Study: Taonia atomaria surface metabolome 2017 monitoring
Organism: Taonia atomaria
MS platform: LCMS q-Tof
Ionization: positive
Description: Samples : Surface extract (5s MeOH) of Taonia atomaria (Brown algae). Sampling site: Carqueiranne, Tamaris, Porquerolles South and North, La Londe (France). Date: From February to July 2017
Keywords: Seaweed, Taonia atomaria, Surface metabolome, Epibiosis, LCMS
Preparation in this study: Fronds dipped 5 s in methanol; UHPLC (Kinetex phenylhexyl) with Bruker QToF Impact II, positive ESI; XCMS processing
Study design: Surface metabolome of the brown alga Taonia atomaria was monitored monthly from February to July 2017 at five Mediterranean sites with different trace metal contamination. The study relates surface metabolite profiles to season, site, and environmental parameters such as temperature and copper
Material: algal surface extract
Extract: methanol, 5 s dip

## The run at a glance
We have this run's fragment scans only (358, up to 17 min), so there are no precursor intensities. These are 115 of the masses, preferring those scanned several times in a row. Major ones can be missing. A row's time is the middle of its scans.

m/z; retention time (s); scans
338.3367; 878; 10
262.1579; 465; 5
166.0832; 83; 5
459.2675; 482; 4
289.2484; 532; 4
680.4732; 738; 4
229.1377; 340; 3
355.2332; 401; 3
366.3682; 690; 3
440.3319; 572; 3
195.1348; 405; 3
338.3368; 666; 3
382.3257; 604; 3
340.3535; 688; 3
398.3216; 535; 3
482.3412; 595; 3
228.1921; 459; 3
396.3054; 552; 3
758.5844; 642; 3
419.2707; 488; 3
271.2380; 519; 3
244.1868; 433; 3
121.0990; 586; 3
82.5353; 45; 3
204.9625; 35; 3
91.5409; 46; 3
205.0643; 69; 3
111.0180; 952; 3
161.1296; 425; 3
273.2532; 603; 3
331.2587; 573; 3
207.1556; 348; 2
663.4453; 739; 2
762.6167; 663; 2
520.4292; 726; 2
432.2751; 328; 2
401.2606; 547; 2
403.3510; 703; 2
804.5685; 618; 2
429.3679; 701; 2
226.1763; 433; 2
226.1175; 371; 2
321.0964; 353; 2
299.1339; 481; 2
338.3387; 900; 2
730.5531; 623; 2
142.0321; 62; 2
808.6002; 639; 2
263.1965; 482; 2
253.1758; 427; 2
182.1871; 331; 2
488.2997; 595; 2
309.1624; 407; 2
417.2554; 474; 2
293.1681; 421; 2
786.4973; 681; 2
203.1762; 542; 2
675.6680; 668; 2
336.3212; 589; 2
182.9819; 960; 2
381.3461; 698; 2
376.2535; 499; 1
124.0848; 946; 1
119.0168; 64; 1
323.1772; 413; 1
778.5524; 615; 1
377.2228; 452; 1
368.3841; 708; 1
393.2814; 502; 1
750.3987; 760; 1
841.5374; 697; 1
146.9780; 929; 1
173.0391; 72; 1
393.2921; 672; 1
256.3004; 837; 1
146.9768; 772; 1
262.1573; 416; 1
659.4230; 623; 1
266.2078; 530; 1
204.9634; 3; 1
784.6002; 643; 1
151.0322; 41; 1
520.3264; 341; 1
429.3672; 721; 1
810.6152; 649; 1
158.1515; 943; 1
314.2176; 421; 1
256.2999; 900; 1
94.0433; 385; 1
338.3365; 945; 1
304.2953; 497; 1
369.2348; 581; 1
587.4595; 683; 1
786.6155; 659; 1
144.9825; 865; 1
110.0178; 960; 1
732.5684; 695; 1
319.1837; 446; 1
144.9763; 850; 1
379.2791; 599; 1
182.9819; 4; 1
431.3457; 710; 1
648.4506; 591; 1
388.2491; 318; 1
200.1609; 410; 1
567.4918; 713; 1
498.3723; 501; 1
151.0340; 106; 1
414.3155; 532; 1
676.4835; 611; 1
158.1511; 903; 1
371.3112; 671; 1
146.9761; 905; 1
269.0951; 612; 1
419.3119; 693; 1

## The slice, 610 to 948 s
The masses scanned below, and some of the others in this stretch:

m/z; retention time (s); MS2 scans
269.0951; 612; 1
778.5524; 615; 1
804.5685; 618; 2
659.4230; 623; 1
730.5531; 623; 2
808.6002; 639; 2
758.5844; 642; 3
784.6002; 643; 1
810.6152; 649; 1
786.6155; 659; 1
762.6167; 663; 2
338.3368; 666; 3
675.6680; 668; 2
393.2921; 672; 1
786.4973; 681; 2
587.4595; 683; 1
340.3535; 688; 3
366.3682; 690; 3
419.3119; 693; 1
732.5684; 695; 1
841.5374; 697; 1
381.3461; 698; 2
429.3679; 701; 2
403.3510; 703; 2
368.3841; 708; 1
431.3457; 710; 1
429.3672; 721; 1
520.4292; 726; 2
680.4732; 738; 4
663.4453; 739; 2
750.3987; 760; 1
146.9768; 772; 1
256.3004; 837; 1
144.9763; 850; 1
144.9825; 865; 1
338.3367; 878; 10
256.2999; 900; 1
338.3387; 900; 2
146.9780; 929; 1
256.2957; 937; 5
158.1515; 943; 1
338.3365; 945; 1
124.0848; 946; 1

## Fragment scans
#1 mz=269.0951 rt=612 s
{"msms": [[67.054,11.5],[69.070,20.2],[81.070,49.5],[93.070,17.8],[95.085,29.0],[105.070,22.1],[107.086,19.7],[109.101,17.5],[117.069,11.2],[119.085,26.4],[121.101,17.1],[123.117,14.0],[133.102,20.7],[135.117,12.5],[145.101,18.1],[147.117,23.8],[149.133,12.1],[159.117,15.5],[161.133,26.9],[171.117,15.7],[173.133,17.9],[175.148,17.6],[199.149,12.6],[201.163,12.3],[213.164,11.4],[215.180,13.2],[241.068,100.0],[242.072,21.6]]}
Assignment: Low-mass fragments fit 173.133 C13H17+, 171.117 C13H15+, 161.133 C12H17+, 159.117 C12H15+, 149.133 C11H17+, 147.117 C11H15+, 145.101 C11H13+, 135.117 C10H15+, 133.102 C10H13+, 123.117 C9H15+, 121.101 C9H13+, 119.085 C9H11+, 117.069 C9H9+, 109.101 C8H13+, 107.086 C8H11+, 105.070 C8H9+, 95.085 C7H11+, 93.070 C7H9+, 81.070 C6H9+, 69.070 C5H9+, 67.054 C5H7+. No confident formula. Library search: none.

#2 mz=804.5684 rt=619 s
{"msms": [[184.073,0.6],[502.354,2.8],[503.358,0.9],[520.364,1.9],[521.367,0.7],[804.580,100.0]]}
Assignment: Ion C50H78NO7+, likely [M+H]+ of C50H77NO7; structure open.
Peak formulas, by exact mass:
  m/z 804.580 C50H78NO7+ (precursor)
  m/z 520.364 C30H50NO6+
  m/z 502.354 C30H48NO5+

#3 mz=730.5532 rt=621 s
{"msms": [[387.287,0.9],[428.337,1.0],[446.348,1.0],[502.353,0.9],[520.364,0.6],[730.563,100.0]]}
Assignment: Tentative composition C44H76NO7+.
Peak formulas, by exact mass:
  m/z 730.563 C44H76NO7+ (precursor)
  m/z 520.364 C30H50NO6+
  m/z 502.353 C30H48NO5+
  m/z 446.348 C24H48NO6+
  m/z 428.337 C24H46NO5+
  m/z 387.287 C25H39O3+

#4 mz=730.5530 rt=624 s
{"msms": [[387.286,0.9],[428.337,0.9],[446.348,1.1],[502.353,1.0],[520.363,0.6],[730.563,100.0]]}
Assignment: Tentative composition C44H76NO7+.
Peak formulas, by exact mass:
  m/z 730.563 C44H76NO7+ (precursor)
  m/z 520.363 C30H50NO6+
  m/z 502.353 C30H48NO5+
  m/z 446.348 C24H48NO6+
  m/z 428.337 C24H46NO5+

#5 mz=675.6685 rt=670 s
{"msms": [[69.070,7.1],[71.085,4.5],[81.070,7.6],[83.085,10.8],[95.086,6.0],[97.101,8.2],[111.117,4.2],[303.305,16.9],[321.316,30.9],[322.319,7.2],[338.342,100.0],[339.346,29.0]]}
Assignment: Ion formula C44H87N2O2+; adduct and structure open. Class: Fatty Acyls.
Peak formulas, by exact mass:
  m/z 338.342 C22H44NO+
  m/z 321.316 C22H41O+
  m/z 303.305 C22H39+
  m/z 111.117 C8H15+
  m/z 97.101 C7H13+
  m/z 95.086 C7H11+
  m/z 83.085 C6H11+
  m/z 81.070 C6H9+
  m/z 71.085 C5H11+
  m/z 69.070 C5H9+

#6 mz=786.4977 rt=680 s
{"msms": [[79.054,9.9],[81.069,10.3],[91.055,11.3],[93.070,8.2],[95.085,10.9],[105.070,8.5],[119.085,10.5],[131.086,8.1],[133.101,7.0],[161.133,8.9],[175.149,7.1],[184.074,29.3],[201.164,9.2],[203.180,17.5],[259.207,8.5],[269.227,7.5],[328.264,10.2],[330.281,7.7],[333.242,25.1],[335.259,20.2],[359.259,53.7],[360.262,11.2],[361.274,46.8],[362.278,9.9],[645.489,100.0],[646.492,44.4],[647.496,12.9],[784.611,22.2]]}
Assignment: phosphatidylethanolamine; PE 40:9; C45H72NO8P; [M+H]+.
Peak formulas, by exact mass:
  m/z 645.489 C43H65O4+
  m/z 361.274 C23H37O3+
  m/z 359.259 C23H35O3+
  m/z 335.259 C21H35O3+
  m/z 333.242 C21H33O3+
  m/z 330.281 C22H36NO+
  m/z 328.264 C22H34NO+
  m/z 269.227 C20H29+
  m/z 259.207 C18H27O+
  m/z 203.180 C15H23+
  m/z 201.164 C15H21+
  m/z 175.149 C13H19+
  m/z 161.133 C12H17+
  m/z 133.101 C10H13+
  m/z 131.086 C10H11+
  m/z 119.085 C9H11+
  m/z 105.070 C8H9+
  m/z 95.085 C7H11+
  m/z 93.070 C7H9+
  m/z 91.055 C7H7+
  m/z 81.069 C6H9+
  m/z 79.054 C6H7+

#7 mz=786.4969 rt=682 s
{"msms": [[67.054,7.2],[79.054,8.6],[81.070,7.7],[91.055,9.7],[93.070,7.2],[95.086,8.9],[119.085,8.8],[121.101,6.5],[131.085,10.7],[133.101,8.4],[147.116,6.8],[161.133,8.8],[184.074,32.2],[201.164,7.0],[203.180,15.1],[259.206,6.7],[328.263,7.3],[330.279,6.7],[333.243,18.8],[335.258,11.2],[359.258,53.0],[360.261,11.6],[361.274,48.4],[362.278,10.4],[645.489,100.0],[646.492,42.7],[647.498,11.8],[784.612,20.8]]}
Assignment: Ion formula C45H73NO8P+; adduct and structure open.
Peak formulas, by exact mass:
  m/z 645.489 C43H65O4+
  m/z 361.274 C23H37O3+
  m/z 359.258 C23H35O3+
  m/z 335.258 C21H35O3+
  m/z 333.243 C21H33O3+
  m/z 330.279 C22H36NO+
  m/z 328.263 C22H34NO+
  m/z 259.206 C18H27O+
  m/z 203.180 C15H23+
  m/z 201.164 C15H21+
  m/z 184.074 C5H15NO4P+
  m/z 161.133 C12H17+
  m/z 147.116 C11H15+
  m/z 133.101 C10H13+
  m/z 131.085 C10H11+
  m/z 121.101 C9H13+
  m/z 119.085 C9H11+
  m/z 95.086 C7H11+
  m/z 93.070 C7H9+
  m/z 91.055 C7H7+
  m/z 81.070 C6H9+
  m/z 79.054 C6H7+
  m/z 67.054 C5H7+

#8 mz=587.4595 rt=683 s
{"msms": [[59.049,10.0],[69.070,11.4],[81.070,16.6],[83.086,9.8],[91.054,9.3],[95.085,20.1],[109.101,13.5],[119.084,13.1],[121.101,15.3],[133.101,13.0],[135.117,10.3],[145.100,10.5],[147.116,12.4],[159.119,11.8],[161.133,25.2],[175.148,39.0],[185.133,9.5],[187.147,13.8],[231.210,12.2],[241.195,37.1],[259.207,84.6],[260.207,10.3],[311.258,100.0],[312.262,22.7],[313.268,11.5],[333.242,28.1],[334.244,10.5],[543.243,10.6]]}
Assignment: Tentative composition C37H63O5+.
Peak formulas, by exact mass:
  m/z 333.242 C21H33O3+
  m/z 311.258 C19H35O3+
  m/z 259.207 C18H27O+
  m/z 241.195 C18H25+
  m/z 231.210 C17H27+
  m/z 187.147 C14H19+
  m/z 185.133 C14H17+
  m/z 175.148 C13H19+
  m/z 161.133 C12H17+
  m/z 147.116 C11H15+
  m/z 135.117 C10H15+
  m/z 133.101 C10H13+
  m/z 121.101 C9H13+
  m/z 119.084 C9H11+
  m/z 109.101 C8H13+
  m/z 95.085 C7H11+
  m/z 91.054 C7H7+
  m/z 83.086 C6H11+
  m/z 81.070 C6H9+
  m/z 69.070 C5H9+
  m/z 59.049 C3H7O+

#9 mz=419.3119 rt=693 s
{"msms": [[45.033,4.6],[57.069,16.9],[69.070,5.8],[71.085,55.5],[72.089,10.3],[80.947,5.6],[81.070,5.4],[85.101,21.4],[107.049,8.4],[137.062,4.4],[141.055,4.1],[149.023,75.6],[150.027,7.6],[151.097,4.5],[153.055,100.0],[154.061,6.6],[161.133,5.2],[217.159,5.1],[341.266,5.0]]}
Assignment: Ion C26H43O4+, likely [M+H]+ of C26H42O4; structure open.
Peak formulas, by exact mass:
  m/z 217.159 C15H21O+
  m/z 153.055 C8H9O3+
  m/z 151.097 C6H15O4+
  m/z 149.023 C8H5O3+
  m/z 141.055 C7H9O3+
  m/z 107.049 C7H7O+
  m/z 85.101 C6H13+
  m/z 81.070 C6H9+
  m/z 71.085 C5H11+
  m/z 69.070 C5H9+
  m/z 57.069 C4H9+
  m/z 45.033 C2H5O+
Ranked candidates for C26H42O4 [M+H]+:
  Diisononyl phthalate, CC(C)CCCCCCOC(=O)c1ccccc1C(=O)OCCCCCCC(C)C (17%)
  Dinonyl phthalate, CCCCCCCCCOC(=O)c1ccccc1C(=O)OCCCCCCCCC (4%)
  Octyl decyl phthalate, CCCCCCCCCCOC(=O)c1ccccc1C(=O)OCCCCCCCC (4%)
  other (75%)

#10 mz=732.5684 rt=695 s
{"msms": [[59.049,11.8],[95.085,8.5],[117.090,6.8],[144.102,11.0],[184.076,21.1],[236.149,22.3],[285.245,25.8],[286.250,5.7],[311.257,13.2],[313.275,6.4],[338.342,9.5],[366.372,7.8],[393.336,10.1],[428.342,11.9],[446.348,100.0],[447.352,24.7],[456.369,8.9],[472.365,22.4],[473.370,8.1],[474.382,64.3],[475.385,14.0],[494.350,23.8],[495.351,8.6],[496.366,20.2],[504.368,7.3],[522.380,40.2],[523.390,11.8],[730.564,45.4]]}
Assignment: DGTS or DGTA betaine lipid; DGTS 34:4; C44H77NO7; [M+H]+. Sum composition; the individual chains are not resolved.
Peak formulas, by exact mass:
  m/z 522.380 C30H52NO6+
  m/z 504.368 C30H50NO5+
  m/z 496.366 C28H50NO6+
  m/z 494.350 C28H48NO6+
  m/z 472.365 C26H50NO6+
  m/z 456.369 C26H50NO5+
  m/z 446.348 C24H48NO6+
  m/z 393.336 C25H45O3+
  m/z 366.372 C24H48NO+
  m/z 338.342 C22H44NO+
  m/z 313.275 C19H37O3+
  m/z 311.257 C19H35O3+
  m/z 285.245 C20H31N+•
  m/z 236.149 C10H22NO5+
  m/z 144.102 C7H14NO2+
  m/z 117.090 C6H13O2+
  m/z 95.085 C7H11+
  m/z 59.049 C3H7O+

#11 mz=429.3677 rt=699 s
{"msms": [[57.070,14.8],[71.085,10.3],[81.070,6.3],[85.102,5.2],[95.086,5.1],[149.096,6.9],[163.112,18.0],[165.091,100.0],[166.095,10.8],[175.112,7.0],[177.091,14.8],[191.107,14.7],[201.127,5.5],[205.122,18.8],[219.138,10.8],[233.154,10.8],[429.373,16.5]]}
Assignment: Ion formula C29H49O2+; adduct and structure open.
Peak formulas, by exact mass:
  m/z 429.373 C29H49O2+ (precursor)
  m/z 233.154 C15H21O2+
  m/z 219.138 C14H19O2+
  m/z 205.122 C13H17O2+
  m/z 201.127 C14H17O+
  m/z 191.107 C12H15O2+
  m/z 177.091 C11H13O2+
  m/z 175.112 C12H15O+
  m/z 165.091 C10H13O2+
  m/z 163.112 C11H15O+
  m/z 149.096 C10H13O+
  m/z 95.086 C7H11+
  m/z 85.102 C6H13+
  m/z 81.070 C6H9+
  m/z 71.085 C5H11+
  m/z 57.070 C4H9+
Ranked candidates:
  Cc1c(C)c2c(c(C)c1O)C=CC(C)(CCCC(C)CCCC(C)CCCC(C)C)O2 as [M+H]+ (12%)
  Tocopherylquinone, CC1=C(C)C(=O)C(CCC(C)(O)CCCC(C)CCCC(C)CCCC(C)C)=C(C)C1=O as [M+H-H2O]+ (9%)
  Cc1c(C)c2c(c(C)c1O)CCC(C)(CCCC(C)CCCC(C)CCCC(C)(C)O)O2 as [M+H-H2O]+ (4%)
  13-hydroxy-alpha-tocopherol, Cc1c(C)c2c(c(C)c1O)CCC(C)(CCCC(C)CCCC(C)CCCC(C)CO)O2 as [M+H-H2O]+ (3%)
  other (72%)

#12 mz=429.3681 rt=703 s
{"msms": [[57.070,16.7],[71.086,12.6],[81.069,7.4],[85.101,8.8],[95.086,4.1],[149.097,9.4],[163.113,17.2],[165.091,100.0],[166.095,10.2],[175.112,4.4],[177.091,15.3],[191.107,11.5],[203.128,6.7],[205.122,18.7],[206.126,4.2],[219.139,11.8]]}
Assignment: Ion formula C29H49O2+; adduct and structure open.
Peak formulas, by exact mass:
  m/z 219.139 C14H19O2+
  m/z 205.122 C13H17O2+
  m/z 191.107 C12H15O2+
  m/z 177.091 C11H13O2+
  m/z 175.112 C12H15O+
  m/z 165.091 C10H13O2+
  m/z 149.097 C10H13O+
  m/z 95.086 C7H11+
  m/z 85.101 C6H13+
  m/z 81.069 C6H9+
  m/z 71.086 C5H11+
  m/z 57.070 C4H9+
Ranked candidates:
  Cc1c(C)c2c(c(C)c1O)C=CC(C)(CCCC(C)CCCC(C)CCCC(C)C)O2 as [M+H]+ (12%)
  Tocopherylquinone, CC1=C(C)C(=O)C(CCC(C)(O)CCCC(C)CCCC(C)CCCC(C)C)=C(C)C1=O as [M+H-H2O]+ (9%)
  Cc1c(C)c2c(c(C)c1O)CCC(C)(CCCC(C)CCCC(C)CCCC(C)(C)O)O2 as [M+H-H2O]+ (4%)
  13-hydroxy-alpha-tocopherol, Cc1c(C)c2c(c(C)c1O)CCC(C)(CCCC(C)CCCC(C)CCCC(C)CO)O2 as [M+H-H2O]+ (3%)
  other (72%)

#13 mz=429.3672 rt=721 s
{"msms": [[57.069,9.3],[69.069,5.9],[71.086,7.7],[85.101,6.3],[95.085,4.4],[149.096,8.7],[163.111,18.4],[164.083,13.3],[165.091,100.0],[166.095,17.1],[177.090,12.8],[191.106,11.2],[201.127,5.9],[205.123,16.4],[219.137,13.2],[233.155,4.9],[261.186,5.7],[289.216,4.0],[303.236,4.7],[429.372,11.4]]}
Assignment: Ion formula C29H49O2+; adduct and structure open.
Peak formulas, by exact mass:
  m/z 429.372 C29H49O2+ (precursor)
  m/z 289.216 C19H29O2+
  m/z 261.186 C17H25O2+
  m/z 219.137 C14H19O2+
  m/z 205.123 C13H17O2+
  m/z 201.127 C14H17O+
  m/z 191.106 C12H15O2+
  m/z 177.090 C11H13O2+
  m/z 165.091 C10H13O2+
  m/z 164.083 C10H12O2+•
  m/z 163.111 C11H15O+
  m/z 149.096 C10H13O+
  m/z 95.085 C7H11+
  m/z 85.101 C6H13+
  m/z 71.086 C5H11+
  m/z 69.069 C5H9+
  m/z 57.069 C4H9+
Ranked candidates for C29H48O2 [M+H]+:
  Cc1c(C)c2c(c(C)c1O)CCC(C)(C=CCC(C)CCCC(C)CCCC(C)C)O2 (26%)
  other (74%)

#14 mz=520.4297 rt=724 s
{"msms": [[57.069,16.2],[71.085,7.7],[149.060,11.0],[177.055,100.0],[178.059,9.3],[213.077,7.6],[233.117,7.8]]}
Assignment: Ion C32H58NO4+, likely [M+NH4]+ of C32H54O4; structure open.
Peak formulas, by exact mass:
  m/z 233.117 C14H17O3+
  m/z 177.055 C10H9O3+
  m/z 149.060 C9H9O2+
  m/z 71.085 C5H11+
  m/z 57.069 C4H9+

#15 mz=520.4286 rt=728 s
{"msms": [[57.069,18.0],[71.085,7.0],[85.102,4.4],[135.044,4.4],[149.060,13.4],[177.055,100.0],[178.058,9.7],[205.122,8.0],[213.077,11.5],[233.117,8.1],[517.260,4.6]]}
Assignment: Ion C32H58NO4+, likely [M+NH4]+ of C32H54O4; structure open.
Peak formulas, by exact mass:
  m/z 233.117 C14H17O3+
  m/z 205.122 C13H17O2+
  m/z 177.055 C10H9O3+
  m/z 149.060 C9H9O2+
  m/z 135.044 C8H7O2+
  m/z 85.102 C6H13+
  m/z 71.085 C5H11+
  m/z 57.069 C4H9+

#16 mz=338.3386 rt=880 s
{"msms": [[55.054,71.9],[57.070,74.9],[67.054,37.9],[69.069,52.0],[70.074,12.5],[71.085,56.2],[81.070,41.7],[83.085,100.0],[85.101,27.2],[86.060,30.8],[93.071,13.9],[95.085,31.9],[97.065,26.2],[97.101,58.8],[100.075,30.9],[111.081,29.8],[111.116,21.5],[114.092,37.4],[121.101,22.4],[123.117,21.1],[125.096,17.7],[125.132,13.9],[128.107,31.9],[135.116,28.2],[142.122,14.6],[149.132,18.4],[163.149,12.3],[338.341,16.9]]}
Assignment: C22H43NO, seen as [M+H]+: FA 22:1 amide. The chain is known only by its carbons and double bonds.
Peak formulas, by exact mass:
  m/z 338.341 C22H44NO+ (precursor)
  m/z 149.132 C11H17+
  m/z 142.122 C8H16NO+
  m/z 135.116 C10H15+
  m/z 128.107 C7H14NO+
  m/z 125.132 C9H17+
  m/z 125.096 C8H13O+
  m/z 123.117 C9H15+
  m/z 121.101 C9H13+
  m/z 114.092 C6H12NO+
  m/z 111.116 C8H15+
  m/z 111.081 C7H11O+
  m/z 100.075 C5H10NO+
  m/z 97.101 C7H13+
  m/z 97.065 C6H9O+
  m/z 95.085 C7H11+
  m/z 93.071 C7H9+
  m/z 86.060 C4H8NO+
  m/z 85.101 C6H13+
  m/z 83.085 C6H11+
  m/z 81.070 C6H9+
  m/z 71.085 C5H11+
  m/z 69.069 C5H9+
  m/z 67.054 C5H7+
  m/z 57.070 C4H9+
  m/z 55.054 C4H7+

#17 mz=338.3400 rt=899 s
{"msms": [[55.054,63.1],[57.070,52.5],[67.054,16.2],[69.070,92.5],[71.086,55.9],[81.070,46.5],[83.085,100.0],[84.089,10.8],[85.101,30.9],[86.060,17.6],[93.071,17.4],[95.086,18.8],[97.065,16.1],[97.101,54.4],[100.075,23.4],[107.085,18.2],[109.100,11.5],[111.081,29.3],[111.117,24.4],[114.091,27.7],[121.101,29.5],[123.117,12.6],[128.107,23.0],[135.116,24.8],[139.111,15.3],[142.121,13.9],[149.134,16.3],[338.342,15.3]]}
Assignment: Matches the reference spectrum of FA 22:1 amide: C22H43NO, ion [M+H]+.
Peak formulas, by exact mass:
  m/z 338.342 C22H44NO+ (precursor)
  m/z 139.111 C9H15O+
  m/z 135.116 C10H15+
  m/z 128.107 C7H14NO+
  m/z 123.117 C9H15+
  m/z 121.101 C9H13+
  m/z 114.091 C6H12NO+
  m/z 111.117 C8H15+
  m/z 111.081 C7H11O+
  m/z 107.085 C8H11+
  m/z 100.075 C5H10NO+
  m/z 97.101 C7H13+
  m/z 97.065 C6H9O+
  m/z 95.086 C7H11+
  m/z 93.071 C7H9+
  m/z 86.060 C4H8NO+
  m/z 85.101 C6H13+
  m/z 83.085 C6H11+
  m/z 81.070 C6H9+
  m/z 71.086 C5H11+
  m/z 69.070 C5H9+
  m/z 67.054 C5H7+
  m/z 57.070 C4H9+
  m/z 55.054 C4H7+

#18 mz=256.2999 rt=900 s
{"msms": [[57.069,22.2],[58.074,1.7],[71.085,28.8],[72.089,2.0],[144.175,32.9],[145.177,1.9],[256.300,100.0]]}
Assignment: Ion formula C17H38N+; adduct and structure open.
Peak formulas, by exact mass:
  m/z 256.300 C17H38N+ (precursor)
  m/z 144.175 C9H22N+
  m/z 71.085 C5H11+
  m/z 57.069 C4H9+

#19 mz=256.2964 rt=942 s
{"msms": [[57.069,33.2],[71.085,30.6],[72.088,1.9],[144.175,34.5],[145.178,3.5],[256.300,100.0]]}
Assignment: Ion formula C17H38N+; adduct and structure open.
Peak formulas, by exact mass:
  m/z 256.300 C17H38N+ (precursor)
  m/z 144.175 C9H22N+
  m/z 71.085 C5H11+
  m/z 57.069 C4H9+

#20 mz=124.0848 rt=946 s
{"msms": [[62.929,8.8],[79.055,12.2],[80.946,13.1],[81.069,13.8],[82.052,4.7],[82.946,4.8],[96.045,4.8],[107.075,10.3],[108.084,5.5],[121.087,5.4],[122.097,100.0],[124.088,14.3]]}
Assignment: Low-mass fragments fit 81.069 C6H9+. No confident formula. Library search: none.

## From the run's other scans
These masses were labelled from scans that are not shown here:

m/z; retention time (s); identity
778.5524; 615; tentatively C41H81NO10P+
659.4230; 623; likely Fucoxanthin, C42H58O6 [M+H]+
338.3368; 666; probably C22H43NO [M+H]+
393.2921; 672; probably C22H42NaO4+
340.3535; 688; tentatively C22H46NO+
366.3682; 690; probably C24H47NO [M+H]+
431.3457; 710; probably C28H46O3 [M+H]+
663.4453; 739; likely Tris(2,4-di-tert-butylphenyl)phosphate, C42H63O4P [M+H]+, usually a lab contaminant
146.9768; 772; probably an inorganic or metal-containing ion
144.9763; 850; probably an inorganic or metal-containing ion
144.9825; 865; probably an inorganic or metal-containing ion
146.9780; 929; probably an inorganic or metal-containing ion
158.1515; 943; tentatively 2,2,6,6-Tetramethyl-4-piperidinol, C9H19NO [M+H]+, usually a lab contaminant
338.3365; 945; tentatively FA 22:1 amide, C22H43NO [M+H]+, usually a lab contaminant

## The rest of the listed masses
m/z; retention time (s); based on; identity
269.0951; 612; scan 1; unknown
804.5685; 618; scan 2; probably C50H77NO7 [M+H]+
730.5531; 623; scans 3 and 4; tentatively C44H76NO7+
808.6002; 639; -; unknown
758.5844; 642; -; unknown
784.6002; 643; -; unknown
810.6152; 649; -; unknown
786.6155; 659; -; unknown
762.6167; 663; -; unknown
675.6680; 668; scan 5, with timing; probably [2M+H]+ of the molecule that gives 338.3368 (C22H43NO)
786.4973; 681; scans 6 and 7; PE 40:9, C45H72NO8P [M+H]+
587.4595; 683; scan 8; tentatively C37H63O5+
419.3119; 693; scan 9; probably C26H42O4 [M+H]+
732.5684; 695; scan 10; DGTS 34:4, C44H77NO7 [M+H]+
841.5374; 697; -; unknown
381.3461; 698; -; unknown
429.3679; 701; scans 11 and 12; C29H49O2+
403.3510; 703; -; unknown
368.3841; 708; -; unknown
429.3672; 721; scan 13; C29H49O2+
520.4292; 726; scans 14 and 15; probably C32H54O4 [M+NH4]+
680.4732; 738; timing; probably [M+NH4]+ of the molecule that gives 663.4453 (likely Tris(2,4-di-tert-butylphenyl)phosphate), usually a lab contaminant
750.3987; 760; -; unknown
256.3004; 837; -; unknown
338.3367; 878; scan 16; putatively FA 22:1 amide, C22H43NO [M+H]+, usually a lab contaminant
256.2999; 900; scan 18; C17H38N+
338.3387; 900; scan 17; putatively FA 22:1 amide, C22H43NO [M+H]+, usually a lab contaminant
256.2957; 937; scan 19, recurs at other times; C17H38N+ (perhaps background, or a peak's tail)
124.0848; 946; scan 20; unknown

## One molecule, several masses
- At 666 s, 2 masses probably come from one molecule, C22H43NO: 338.3368 [M+H]+ and 675.6680 [2M+H]+.
- At 739 s, 2 masses probably come from one molecule, likely Tris(2,4-di-tert-butylphenyl)phosphate (C42H63O4P), usually a lab contaminant: 663.4453 [M+H]+ and 680.4732 [M+NH4]+.